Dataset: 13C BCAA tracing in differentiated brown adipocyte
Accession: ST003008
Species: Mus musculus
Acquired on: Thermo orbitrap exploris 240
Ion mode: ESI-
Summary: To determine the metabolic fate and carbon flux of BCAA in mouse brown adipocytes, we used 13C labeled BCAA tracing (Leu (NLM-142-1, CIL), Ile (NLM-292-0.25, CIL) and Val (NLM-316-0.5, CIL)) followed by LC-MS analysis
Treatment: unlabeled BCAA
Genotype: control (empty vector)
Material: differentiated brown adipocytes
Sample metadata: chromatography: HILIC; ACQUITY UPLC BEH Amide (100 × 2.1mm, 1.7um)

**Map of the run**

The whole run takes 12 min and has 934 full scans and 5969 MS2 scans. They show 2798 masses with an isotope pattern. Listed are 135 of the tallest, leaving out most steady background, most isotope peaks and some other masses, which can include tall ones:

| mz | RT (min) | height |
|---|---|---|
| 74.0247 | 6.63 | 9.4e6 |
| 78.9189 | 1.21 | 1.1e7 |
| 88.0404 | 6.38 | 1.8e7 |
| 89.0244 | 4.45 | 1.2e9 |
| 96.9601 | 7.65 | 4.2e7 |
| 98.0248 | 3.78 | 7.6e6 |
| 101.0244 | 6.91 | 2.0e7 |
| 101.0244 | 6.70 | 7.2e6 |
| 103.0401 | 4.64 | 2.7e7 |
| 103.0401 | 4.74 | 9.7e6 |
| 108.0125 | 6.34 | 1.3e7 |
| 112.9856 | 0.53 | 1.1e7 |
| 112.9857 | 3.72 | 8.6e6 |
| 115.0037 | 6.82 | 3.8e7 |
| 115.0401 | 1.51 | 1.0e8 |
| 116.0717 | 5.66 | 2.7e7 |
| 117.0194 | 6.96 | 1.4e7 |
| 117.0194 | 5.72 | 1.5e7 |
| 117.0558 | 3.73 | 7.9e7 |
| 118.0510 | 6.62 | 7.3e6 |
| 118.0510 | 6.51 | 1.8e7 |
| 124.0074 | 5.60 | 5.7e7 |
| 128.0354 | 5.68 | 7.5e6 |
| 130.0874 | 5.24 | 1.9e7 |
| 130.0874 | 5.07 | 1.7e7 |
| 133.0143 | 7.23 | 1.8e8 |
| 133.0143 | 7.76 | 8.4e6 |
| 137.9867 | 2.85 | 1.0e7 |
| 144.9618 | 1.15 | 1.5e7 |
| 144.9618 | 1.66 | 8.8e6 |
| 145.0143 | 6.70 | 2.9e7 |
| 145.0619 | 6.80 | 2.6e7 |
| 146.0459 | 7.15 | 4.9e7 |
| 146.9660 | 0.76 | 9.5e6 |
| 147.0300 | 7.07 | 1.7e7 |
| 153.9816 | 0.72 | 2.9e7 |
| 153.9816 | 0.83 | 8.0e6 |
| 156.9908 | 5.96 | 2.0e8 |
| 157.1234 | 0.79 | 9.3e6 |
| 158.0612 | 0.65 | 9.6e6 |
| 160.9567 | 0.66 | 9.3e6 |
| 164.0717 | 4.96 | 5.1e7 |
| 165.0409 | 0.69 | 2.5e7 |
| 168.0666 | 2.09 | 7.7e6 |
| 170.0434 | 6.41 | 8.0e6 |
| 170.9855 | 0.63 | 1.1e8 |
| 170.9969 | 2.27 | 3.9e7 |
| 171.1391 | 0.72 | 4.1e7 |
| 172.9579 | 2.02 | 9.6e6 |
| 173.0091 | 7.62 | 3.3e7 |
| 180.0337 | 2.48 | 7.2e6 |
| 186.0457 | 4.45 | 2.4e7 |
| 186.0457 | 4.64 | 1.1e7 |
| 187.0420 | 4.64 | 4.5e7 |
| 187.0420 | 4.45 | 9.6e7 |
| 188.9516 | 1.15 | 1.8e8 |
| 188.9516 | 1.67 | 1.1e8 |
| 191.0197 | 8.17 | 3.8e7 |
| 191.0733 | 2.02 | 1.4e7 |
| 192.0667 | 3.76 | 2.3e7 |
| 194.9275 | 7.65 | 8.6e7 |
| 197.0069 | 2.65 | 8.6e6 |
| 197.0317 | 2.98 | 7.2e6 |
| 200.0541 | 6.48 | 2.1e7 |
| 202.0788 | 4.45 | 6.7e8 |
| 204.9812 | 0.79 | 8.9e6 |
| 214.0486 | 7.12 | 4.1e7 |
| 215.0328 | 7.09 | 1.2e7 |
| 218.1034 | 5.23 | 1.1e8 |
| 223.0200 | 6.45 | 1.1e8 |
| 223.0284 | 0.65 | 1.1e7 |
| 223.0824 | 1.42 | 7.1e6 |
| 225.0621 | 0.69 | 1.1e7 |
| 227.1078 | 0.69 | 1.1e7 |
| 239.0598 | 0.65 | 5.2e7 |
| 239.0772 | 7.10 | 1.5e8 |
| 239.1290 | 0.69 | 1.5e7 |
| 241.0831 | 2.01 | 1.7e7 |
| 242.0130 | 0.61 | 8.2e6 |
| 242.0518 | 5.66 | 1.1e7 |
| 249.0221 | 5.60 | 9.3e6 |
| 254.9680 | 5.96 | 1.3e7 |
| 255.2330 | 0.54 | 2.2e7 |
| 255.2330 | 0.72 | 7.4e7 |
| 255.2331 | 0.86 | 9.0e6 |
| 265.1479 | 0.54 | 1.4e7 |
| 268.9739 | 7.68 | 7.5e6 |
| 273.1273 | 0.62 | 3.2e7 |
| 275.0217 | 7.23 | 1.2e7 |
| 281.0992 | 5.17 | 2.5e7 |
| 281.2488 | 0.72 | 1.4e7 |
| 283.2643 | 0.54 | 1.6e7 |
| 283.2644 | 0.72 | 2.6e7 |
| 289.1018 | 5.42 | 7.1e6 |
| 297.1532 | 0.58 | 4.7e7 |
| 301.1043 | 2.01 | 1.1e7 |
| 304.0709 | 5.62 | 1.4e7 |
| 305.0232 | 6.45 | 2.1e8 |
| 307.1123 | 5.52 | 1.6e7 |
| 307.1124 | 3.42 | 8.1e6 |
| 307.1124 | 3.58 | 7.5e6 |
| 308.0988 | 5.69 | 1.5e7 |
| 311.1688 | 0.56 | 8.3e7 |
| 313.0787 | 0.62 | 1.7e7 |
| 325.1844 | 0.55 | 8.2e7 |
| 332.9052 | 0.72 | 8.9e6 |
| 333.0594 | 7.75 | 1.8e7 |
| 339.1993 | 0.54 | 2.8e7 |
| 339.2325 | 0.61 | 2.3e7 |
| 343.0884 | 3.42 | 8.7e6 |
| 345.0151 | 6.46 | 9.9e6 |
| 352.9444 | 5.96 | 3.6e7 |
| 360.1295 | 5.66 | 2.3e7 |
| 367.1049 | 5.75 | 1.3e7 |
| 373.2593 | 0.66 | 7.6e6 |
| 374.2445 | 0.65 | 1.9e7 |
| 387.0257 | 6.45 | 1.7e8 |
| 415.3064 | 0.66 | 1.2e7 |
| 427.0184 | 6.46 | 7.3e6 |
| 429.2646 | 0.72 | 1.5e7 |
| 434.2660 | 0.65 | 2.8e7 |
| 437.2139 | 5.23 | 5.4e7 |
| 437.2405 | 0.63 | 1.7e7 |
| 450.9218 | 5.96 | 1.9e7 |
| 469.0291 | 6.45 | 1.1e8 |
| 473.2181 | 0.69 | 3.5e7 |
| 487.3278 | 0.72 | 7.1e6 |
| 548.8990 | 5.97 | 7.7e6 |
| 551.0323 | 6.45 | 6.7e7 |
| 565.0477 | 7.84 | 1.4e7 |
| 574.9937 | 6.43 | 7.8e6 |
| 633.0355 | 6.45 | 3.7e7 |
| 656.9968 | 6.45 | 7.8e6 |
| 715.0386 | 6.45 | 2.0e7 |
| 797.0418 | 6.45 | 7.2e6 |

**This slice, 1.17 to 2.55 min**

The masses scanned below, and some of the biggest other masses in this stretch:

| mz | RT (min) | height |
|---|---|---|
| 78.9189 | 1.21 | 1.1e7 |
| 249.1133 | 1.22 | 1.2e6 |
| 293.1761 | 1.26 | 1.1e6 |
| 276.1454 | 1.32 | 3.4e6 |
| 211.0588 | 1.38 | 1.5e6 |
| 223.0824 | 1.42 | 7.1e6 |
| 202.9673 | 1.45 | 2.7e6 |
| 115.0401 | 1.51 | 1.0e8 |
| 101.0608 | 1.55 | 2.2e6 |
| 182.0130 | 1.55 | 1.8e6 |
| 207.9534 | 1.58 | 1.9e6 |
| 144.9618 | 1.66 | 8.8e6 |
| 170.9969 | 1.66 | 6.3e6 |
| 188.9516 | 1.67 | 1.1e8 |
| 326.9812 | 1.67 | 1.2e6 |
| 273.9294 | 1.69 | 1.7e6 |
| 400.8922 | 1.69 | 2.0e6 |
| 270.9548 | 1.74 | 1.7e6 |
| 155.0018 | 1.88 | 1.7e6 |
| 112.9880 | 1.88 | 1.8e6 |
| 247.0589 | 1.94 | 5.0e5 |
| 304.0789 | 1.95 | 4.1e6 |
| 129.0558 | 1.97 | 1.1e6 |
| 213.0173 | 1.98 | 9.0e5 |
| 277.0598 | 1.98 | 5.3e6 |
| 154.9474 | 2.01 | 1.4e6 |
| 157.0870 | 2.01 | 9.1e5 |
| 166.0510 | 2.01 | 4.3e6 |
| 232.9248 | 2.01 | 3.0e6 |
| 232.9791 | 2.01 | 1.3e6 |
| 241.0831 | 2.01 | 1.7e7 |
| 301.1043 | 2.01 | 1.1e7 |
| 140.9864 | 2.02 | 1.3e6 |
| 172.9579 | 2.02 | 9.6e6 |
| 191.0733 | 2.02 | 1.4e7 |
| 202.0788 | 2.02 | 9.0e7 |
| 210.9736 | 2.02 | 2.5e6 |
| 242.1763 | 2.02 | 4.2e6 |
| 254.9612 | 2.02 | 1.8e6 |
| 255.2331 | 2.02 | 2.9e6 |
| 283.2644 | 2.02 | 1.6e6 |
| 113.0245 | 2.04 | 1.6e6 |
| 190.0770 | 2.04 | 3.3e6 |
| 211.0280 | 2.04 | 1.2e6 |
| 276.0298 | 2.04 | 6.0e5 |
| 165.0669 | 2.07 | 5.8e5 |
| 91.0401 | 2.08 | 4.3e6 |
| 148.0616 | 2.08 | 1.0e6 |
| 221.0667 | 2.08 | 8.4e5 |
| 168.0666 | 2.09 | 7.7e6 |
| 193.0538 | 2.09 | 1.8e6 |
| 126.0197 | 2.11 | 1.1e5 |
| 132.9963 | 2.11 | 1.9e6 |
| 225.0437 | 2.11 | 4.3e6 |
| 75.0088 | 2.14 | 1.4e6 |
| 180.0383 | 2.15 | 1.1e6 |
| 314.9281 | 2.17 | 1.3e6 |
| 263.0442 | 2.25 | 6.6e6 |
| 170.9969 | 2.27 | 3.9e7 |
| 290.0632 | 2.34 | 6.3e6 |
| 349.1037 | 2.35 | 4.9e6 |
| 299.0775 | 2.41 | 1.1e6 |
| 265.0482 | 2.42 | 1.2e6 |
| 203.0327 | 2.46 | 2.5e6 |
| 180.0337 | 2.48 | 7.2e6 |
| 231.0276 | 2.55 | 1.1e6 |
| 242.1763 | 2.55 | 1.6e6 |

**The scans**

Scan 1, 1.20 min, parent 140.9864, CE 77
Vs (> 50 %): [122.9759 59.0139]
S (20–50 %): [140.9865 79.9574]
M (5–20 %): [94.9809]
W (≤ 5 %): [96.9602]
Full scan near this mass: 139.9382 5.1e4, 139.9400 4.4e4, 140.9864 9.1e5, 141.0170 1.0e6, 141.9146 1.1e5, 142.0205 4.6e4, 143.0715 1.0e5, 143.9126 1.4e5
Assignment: Ion formula C2H5O5S-; adduct and structure open. Class: Organic sulfonic acids and derivatives.
Annotated peaks:
- 59.0139 = C2H3O2-
- 94.9809 = CH3O3S-
- 96.9602 = HO4S-
- 122.9759 = C2H3O4S-
- 140.9865 = C2H5O5S- (precursor)

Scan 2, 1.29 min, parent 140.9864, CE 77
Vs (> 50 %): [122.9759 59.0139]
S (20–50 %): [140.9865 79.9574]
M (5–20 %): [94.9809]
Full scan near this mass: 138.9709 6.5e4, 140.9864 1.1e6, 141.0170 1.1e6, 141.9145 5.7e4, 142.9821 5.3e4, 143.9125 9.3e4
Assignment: Ion formula C2H5O5S-; adduct and structure open.
Annotated peaks:
- 59.0139 = C2H3O2-
- 94.9809 = CH3O3S-
- 122.9759 = C2H3O4S-
- 140.9865 = C2H5O5S- (precursor)

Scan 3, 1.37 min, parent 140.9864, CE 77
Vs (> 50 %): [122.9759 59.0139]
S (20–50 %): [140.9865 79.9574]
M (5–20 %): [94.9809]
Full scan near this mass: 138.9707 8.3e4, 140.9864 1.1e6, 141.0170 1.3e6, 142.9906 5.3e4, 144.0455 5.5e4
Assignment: Ion formula C2H5O5S-; adduct and structure open.
Annotated peaks:
- 59.0139 = C2H3O2-
- 94.9809 = CH3O3S-
- 122.9759 = C2H3O4S-
- 140.9865 = C2H5O5S- (precursor)

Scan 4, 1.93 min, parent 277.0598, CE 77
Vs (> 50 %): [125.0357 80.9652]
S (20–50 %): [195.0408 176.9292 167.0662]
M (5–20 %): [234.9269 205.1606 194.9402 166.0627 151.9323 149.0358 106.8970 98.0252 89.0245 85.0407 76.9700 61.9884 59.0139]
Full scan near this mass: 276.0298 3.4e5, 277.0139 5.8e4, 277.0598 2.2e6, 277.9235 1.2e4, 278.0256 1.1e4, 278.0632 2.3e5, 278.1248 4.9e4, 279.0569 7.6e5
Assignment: Ion formula C10H14ClN2O5-; adduct and structure open. Another ion of the same compound would help confirm this.

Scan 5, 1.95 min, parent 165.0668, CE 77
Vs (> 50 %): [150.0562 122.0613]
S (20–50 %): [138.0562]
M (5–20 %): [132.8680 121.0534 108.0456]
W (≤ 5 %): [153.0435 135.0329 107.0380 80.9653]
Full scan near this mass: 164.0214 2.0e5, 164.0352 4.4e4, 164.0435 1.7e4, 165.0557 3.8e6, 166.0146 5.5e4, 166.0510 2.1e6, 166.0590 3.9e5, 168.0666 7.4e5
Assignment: C8H9N2O2-; most likely C8H10N2O2 as [M-H]-. No structure assigned. The spectrum may be mixed.

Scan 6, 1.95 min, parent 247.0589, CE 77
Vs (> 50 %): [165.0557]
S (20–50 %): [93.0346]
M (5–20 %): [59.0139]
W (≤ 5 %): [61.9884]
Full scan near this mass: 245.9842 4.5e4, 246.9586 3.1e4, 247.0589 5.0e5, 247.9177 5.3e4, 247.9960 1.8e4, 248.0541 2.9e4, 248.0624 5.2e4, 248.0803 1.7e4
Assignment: Fragments with one fitting formula: 93.0346 C6H5O-, 59.0139 C2H3O2-. Possible markers: 93.0346 (phenolate). Formula: undetermined. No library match.

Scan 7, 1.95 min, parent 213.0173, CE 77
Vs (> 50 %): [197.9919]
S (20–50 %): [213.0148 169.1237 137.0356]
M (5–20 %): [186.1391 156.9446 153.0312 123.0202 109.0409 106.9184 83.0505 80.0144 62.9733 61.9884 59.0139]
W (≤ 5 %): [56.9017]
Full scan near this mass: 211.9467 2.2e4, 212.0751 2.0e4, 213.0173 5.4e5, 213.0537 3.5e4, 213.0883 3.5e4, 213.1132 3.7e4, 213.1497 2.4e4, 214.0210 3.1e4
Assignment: Reads as inorganic or metal-containing ion. A better scan would help confirm this.

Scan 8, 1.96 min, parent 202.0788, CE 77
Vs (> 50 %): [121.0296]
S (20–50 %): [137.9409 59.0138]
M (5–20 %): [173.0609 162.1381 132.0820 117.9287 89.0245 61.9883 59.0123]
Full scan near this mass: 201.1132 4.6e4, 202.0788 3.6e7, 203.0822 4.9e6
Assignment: Formula: undetermined. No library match.

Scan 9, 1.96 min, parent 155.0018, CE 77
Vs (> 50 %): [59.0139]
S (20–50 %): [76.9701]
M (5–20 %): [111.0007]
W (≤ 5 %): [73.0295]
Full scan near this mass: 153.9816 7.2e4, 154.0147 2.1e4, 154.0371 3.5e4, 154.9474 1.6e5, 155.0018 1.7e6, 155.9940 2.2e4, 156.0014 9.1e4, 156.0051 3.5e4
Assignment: [M+CH3COO]- of CH4O3S; best candidate, uncertain: Methanesulfonic acid, CS(=O)(=O)O. Another ion of the same compound would help confirm this.
Annotated peaks:
- 59.0139 = C2H3O2-
- 76.9701 = CHO2S-

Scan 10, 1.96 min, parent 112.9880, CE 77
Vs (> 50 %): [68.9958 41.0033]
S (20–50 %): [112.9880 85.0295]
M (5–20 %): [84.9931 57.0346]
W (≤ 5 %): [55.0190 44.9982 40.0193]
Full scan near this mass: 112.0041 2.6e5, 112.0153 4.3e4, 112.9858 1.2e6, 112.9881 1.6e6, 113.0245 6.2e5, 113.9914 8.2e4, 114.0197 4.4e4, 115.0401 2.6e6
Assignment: C4HO4-; most likely C4H2O4 as [M-H]-. No structure assigned. The spectrum may be mixed.

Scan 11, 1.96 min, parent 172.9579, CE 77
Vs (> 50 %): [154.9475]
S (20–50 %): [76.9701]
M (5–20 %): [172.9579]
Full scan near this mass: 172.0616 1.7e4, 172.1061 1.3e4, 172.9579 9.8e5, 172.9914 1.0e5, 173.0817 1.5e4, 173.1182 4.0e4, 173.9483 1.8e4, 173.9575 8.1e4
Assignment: Reads as inorganic or metal-containing ion.

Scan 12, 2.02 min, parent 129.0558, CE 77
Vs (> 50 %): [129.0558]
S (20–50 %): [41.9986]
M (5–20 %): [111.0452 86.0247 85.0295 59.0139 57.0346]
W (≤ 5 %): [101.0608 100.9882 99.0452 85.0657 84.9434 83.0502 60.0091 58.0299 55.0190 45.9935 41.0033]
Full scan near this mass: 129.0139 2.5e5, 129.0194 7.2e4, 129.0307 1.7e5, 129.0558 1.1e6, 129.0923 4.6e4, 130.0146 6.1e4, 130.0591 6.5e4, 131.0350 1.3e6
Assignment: Ion formula C6H9O3-; adduct and structure open. Possibly formed in the source.

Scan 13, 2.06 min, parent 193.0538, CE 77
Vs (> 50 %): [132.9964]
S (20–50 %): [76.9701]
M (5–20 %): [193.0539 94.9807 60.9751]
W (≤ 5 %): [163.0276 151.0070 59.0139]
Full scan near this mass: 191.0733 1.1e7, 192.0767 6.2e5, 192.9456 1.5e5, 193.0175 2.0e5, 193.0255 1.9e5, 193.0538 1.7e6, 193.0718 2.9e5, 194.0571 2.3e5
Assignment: C7H13O4S- fits the precursor's mass; [M-H]- of C7H14O4S. Structure not assigned.
Annotated peaks:
- 59.0139 = C2H3O2-
- 60.9751 = CHOS-
- 76.9701 = CHO2S-
- 94.9807 = CH3O3S-
- 132.9964 = C4H5O3S-
- 151.0070 = C4H7O4S-
- 193.0539 = C7H13O4S- (precursor)

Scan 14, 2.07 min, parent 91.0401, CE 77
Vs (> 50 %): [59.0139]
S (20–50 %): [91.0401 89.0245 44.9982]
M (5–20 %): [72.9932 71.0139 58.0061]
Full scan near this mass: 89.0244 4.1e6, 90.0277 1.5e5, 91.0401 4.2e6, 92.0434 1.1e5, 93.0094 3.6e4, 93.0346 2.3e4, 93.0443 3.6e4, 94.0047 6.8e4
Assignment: Ion formula C3H7O3-; adduct and structure open. Class: Organooxygen compounds.
Annotated peaks:
- 44.9982 = CHO2-
- 59.0139 = C2H3O2-
- 91.0401 = C3H7O3- (precursor)

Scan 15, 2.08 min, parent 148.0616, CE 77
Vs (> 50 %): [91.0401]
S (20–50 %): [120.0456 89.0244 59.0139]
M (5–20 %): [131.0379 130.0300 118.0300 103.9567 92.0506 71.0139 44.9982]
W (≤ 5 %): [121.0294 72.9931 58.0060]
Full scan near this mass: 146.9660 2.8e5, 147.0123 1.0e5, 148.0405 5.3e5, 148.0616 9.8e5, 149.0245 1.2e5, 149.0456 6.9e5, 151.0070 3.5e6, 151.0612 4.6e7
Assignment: C5H10NO4-; most likely C5H11NO4 as [M-H]-. No structure assigned.
Annotated peaks:
- 44.9982 = CHO2-
- 59.0139 = C2H3O2-
- 71.0139 = C3H3O2-
- 89.0244 = C3H5O3-
- 91.0401 = C3H7O3-
Structure candidates for C5H11NO4 [M-H]-, most likely first:
- N-(2,3-dihydroxypropoxymethyl)formamide, O=CNCOCC(O)CO, p=0.17
- 2,3-dihydroxypropyl N-methylcarbamate, CNC(=O)OCC(O)CO, p=0.06
- 1,3-dihydroxypropan-2-yl N-methylcarbamate, CNC(=O)OC(CO)CO, p=0.06
- something else, p=0.71

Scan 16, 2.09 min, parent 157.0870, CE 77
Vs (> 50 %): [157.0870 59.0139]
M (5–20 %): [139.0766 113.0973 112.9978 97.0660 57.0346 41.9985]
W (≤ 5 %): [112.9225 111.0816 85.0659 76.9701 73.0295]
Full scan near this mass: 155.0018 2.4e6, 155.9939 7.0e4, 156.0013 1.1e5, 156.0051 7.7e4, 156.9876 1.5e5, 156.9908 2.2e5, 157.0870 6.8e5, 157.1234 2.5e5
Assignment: C8H13O3-; most likely C8H14O3 as [M-H]-. No structure assigned.
Annotated peaks:
- 57.0346 = C3H5O-
- 59.0139 = C2H3O2-
- 85.0659 = C5H9O-
- 97.0660 = C6H9O-
- 113.0973 = C7H13O-
- 139.0766 = C8H11O2-
- 157.0870 = C8H13O3- (precursor)

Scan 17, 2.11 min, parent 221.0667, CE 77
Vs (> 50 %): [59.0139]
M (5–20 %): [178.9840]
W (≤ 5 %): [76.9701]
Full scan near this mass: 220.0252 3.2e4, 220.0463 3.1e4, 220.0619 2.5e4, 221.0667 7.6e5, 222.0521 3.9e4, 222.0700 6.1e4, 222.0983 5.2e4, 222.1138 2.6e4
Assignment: Ion formula C8H13O7-; adduct and structure open.
Annotated peaks:
- 59.0139 = C2H3O2-
Structure candidates for C8H14O7 [M-H]-, most likely first:
- CC(=O)OCC1OC(O)C(O)C(O)C1O, p=0.10
- CC(=O)OC(CO)C(O)C(O)C(O)C=O, p=0.07
- 6-O-Acetylglucose, CC(=O)OCC(O)C(O)C(O)C(O)C=O, p=0.04
- something else, p=0.79

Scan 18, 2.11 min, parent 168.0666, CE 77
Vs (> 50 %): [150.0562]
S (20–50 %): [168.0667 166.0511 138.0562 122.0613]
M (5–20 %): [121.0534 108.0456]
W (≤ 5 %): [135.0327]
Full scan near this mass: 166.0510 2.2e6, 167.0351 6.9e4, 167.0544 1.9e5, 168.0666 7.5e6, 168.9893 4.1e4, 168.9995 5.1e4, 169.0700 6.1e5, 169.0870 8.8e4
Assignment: C8H11NO3, seen as [M-H]-. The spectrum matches pyridoxine, Cc1ncc(CO)c(CO)c1O (MSI level 2).
Annotated peaks:
- 108.0456 = C6H6NO-
- 122.0613 = C7H8NO-
- 138.0562 = C7H8NO2-
- 150.0562 = C8H8NO2-
- 168.0667 = C8H10NO3- (precursor)

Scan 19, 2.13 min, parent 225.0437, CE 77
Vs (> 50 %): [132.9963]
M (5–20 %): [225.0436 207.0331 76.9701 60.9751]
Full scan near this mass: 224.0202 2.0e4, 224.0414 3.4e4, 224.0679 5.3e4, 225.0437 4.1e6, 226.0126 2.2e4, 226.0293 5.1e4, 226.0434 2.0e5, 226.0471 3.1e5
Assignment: C7H13O6S-; most likely C7H14O6S as [M-H]-. No structure assigned.
Annotated peaks:
- 60.9751 = CHOS-
- 76.9701 = CHO2S-
- 132.9963 = C4H5O3S-
- 207.0331 = C7H11O5S-
- 225.0436 = C7H13O6S- (precursor)

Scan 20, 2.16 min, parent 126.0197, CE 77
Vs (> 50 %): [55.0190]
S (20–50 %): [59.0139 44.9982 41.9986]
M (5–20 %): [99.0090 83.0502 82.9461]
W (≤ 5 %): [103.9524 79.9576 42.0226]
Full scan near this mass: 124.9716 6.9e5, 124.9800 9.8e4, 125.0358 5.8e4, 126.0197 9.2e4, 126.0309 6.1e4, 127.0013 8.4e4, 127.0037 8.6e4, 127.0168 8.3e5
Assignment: C5H4NO3-; most likely C5H5NO3 as [M-H]-. No structure assigned. The spectrum may be mixed.
Annotated peaks:
- 41.9986 = CNO-
- 44.9982 = CHO2-
- 55.0190 = C3H3O-
- 59.0139 = C2H3O2-
- 99.0090 = C4H3O3-

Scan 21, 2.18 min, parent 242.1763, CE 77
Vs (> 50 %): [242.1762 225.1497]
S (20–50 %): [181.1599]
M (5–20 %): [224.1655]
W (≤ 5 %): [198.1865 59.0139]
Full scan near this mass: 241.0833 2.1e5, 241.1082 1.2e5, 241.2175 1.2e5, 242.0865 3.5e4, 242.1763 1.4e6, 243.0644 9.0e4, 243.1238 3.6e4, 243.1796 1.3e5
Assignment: C13H24NO3-; most likely C13H25NO3 as [M-H]-. No structure assigned.
Annotated peaks:
- 59.0139 = C2H3O2-
- 181.1599 = C12H21O-
- 198.1865 = C12H24NO-
- 224.1655 = C13H22NO2-
- 225.1497 = C13H21O3-
- 242.1762 = C13H24NO3- (precursor)
Structure candidates for C13H25NO3 [M-H]-, most likely first:
- 13-amino-13-oxotridecanoic acid, NC(=O)CCCCCCCCCCCC(=O)O (in silico), p=0.17
- something else, p=0.83

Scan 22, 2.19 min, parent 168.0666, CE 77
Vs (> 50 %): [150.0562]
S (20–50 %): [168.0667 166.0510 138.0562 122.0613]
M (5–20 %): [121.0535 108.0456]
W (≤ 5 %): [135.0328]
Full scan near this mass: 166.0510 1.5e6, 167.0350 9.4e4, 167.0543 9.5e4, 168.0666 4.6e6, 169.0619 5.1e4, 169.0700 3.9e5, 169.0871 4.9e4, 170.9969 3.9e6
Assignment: Neutral formula C8H11NO3 ([M-H]-); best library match pyridoxine, SMILES OCc1cnc(C)c(O)c1CO.
Annotated peaks:
- 108.0456 = C6H6NO-
- 122.0613 = C7H8NO-
- 138.0562 = C7H8NO2-
- 150.0562 = C8H8NO2-
- 168.0667 = C8H10NO3- (precursor)

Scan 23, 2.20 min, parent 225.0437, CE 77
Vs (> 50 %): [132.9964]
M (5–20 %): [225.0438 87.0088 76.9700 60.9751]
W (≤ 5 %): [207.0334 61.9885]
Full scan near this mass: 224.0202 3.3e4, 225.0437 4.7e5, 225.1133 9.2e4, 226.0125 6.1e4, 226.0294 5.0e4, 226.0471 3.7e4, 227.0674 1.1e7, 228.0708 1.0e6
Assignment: Tentative composition C7H13O6S-.
Annotated peaks:
- 60.9751 = CHOS-
- 76.9700 = CHO2S-
- 87.0088 = C3H3O3-
- 132.9964 = C4H5O3S-
- 207.0334 = C7H11O5S-
- 225.0438 = C7H13O6S- (precursor)

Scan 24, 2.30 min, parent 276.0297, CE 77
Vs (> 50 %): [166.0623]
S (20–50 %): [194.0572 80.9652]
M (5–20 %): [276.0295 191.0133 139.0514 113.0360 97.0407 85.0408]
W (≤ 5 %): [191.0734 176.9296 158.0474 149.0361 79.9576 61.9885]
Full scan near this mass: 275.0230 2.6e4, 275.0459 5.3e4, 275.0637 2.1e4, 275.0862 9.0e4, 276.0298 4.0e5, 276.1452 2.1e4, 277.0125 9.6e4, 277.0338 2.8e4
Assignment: Ion formula C8H10N3O6S-; adduct and structure open.
Annotated peaks:
- 80.9652 = HO3S-
- 85.0408 = C3H5N2O-
- 97.0407 = C4H5N2O-
- 113.0360 = C4H5N2O2-
- 139.0514 = C6H7N2O2-
- 149.0361 = C7H5N2O2-
- 166.0623 = C7H8N3O2-
- 191.0133 = C5H7N2O4S-
- 194.0572 = C8H8N3O3-
- 276.0295 = C8H10N3O6S- (precursor)

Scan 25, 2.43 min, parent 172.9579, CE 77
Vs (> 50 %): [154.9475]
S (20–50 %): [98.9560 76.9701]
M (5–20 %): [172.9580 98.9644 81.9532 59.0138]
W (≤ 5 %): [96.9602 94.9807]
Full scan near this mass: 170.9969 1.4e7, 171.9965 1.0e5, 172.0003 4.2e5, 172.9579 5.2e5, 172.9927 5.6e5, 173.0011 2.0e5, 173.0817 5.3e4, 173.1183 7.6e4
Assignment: Reads as inorganic or metal-containing ion. The spectrum may be mixed.

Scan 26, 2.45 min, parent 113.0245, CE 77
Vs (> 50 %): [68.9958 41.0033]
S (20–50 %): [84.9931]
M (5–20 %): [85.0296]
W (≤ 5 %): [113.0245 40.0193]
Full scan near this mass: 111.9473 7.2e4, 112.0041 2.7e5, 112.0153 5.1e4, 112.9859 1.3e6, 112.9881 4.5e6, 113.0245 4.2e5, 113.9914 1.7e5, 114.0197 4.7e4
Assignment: C5H5O3-; most likely C5H6O3 as [M-H]-. No structure assigned.
Annotated peaks:
- 41.0033 = C2HO-
- 84.9931 = C3HO3-
- 85.0296 = C4H5O2-
- 113.0245 = C5H5O3- (precursor)
Structure candidates for C5H6O3 [M-H]-, most likely first:
- CC1=C(O)C(=O)CO1, p=0.32
- 5-hydroxy-2-oxopent-3-enal, O=CC(=O)C=CCO, p=0.06
- 4-hydroxy-3-methyl-2H-furan-5-one, CC1=C(O)C(=O)OC1, p=0.03
- something else, p=0.59

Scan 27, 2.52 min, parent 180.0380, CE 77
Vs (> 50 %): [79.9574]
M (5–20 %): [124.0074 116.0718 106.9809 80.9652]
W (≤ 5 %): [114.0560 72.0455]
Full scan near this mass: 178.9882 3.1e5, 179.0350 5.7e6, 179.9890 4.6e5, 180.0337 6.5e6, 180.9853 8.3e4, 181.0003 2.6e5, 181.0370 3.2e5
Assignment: Reads as inorganic or metal-containing ion. The spectrum may be mixed.

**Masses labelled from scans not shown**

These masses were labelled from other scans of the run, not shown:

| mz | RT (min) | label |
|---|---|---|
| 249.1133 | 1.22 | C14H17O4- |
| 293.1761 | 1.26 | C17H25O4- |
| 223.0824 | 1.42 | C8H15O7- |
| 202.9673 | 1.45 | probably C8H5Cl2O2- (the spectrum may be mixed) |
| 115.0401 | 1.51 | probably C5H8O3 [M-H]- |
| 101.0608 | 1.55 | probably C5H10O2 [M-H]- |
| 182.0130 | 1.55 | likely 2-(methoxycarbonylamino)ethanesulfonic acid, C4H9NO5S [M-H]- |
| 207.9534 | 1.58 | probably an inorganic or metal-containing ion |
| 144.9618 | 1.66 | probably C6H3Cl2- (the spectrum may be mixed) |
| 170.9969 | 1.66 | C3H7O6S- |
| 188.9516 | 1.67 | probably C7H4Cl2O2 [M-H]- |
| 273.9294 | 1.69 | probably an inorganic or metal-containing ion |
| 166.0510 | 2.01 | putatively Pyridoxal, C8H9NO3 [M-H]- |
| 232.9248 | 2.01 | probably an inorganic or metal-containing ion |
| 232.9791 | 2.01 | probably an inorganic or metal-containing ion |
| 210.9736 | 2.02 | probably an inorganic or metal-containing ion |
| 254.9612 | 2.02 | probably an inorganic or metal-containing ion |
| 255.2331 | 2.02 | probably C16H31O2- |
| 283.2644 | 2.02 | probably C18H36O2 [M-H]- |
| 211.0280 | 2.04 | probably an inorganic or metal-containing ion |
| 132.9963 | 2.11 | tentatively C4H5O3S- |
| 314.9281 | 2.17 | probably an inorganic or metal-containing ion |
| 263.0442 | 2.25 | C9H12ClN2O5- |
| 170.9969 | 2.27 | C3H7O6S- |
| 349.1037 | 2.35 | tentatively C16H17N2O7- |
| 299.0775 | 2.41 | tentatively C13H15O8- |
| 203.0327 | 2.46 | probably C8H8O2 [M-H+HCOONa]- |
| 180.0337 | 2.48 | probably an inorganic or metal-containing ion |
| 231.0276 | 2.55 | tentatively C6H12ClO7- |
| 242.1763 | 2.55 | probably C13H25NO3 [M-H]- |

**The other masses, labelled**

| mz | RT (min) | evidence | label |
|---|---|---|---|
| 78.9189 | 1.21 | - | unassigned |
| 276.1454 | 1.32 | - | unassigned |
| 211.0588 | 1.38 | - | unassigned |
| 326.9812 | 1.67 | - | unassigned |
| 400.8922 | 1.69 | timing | probably [2M+Na-2H]- of the molecule that gives 188.9516 (C7H4Cl2O2) |
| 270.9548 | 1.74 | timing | probably [M-H+CH3COONa]- of the molecule that gives 188.9516 (C7H4Cl2O2) |
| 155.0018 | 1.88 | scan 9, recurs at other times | tentatively Methanesulfonic acid, CH4O3S [M+CH3COO]-, usually a lab contaminant (perhaps background, or a peak's tail) |
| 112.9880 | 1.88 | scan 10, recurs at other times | probably C4H2O4 [M-H]- (the spectrum may be mixed) (perhaps background, or a peak's tail) |
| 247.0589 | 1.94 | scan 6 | unassigned |
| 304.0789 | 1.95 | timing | probably [M+NO3]- of the molecule that gives 277.0598 (C10H14N2O5) |
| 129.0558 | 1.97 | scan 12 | probably C6H9O3- |
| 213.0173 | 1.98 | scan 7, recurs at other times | probably an inorganic or metal-containing ion (perhaps background, or a peak's tail) |
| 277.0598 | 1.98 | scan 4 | probably C10H14ClN2O5-, which with 241.0831, 301.1043 and 304.0789 fits [M+Cl]- of C10H14N2O5 |
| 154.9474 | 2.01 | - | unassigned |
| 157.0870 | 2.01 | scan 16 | probably C8H14O3 [M-H]- |
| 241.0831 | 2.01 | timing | probably [M-H]- of the molecule that gives 277.0598 (C10H14N2O5) |
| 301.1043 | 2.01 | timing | probably [M+CH3COO]- of the molecule that gives 277.0598 (C10H14N2O5) |
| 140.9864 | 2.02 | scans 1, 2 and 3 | C2H5O5S- |
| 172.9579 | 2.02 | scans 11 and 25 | probably an inorganic or metal-containing ion |
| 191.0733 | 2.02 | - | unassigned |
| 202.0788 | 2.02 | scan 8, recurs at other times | unassigned (perhaps background, or a peak's tail) |
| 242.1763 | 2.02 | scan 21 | probably C13H25NO3 [M-H]- |
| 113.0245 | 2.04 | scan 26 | probably C5H6O3 [M-H]- |
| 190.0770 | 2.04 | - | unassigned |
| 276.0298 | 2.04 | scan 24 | C8H10N3O6S- |
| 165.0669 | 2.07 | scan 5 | probably C8H10N2O2 [M-H]- (the spectrum may be mixed) |
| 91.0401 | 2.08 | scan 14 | C3H7O3- |
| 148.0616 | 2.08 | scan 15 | probably C5H11NO4 [M-H]- |
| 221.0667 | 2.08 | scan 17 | C8H13O7- |
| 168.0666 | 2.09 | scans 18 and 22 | putatively pyridoxine, C8H11NO3 [M-H]- |
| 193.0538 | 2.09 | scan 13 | probably C7H14O4S [M-H]- |
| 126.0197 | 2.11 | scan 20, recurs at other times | probably C5H5NO3 [M-H]- (the spectrum may be mixed) (perhaps background, or a peak's tail) |
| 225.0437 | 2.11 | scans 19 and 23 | probably C7H14O6S [M-H]- |
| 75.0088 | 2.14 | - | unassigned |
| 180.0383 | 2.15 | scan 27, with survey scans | probably an isotope peak of 179.0350 |
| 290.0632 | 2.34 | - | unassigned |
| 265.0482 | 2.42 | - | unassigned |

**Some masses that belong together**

- At 1.67 min, 3 masses probably come from one molecule, C7H4Cl2O2: 188.9516 [M-H]-, 270.9548 [M-H+CH3COONa]- and 400.8922 [2M+Na-2H]-.
- At 1.98 min, 4 masses probably come from one molecule, C10H14N2O5: 277.0598 [M+Cl]-, 241.0831 [M-H]-, 301.1043 [M+CH3COO]- and 304.0789 [M+NO3]-.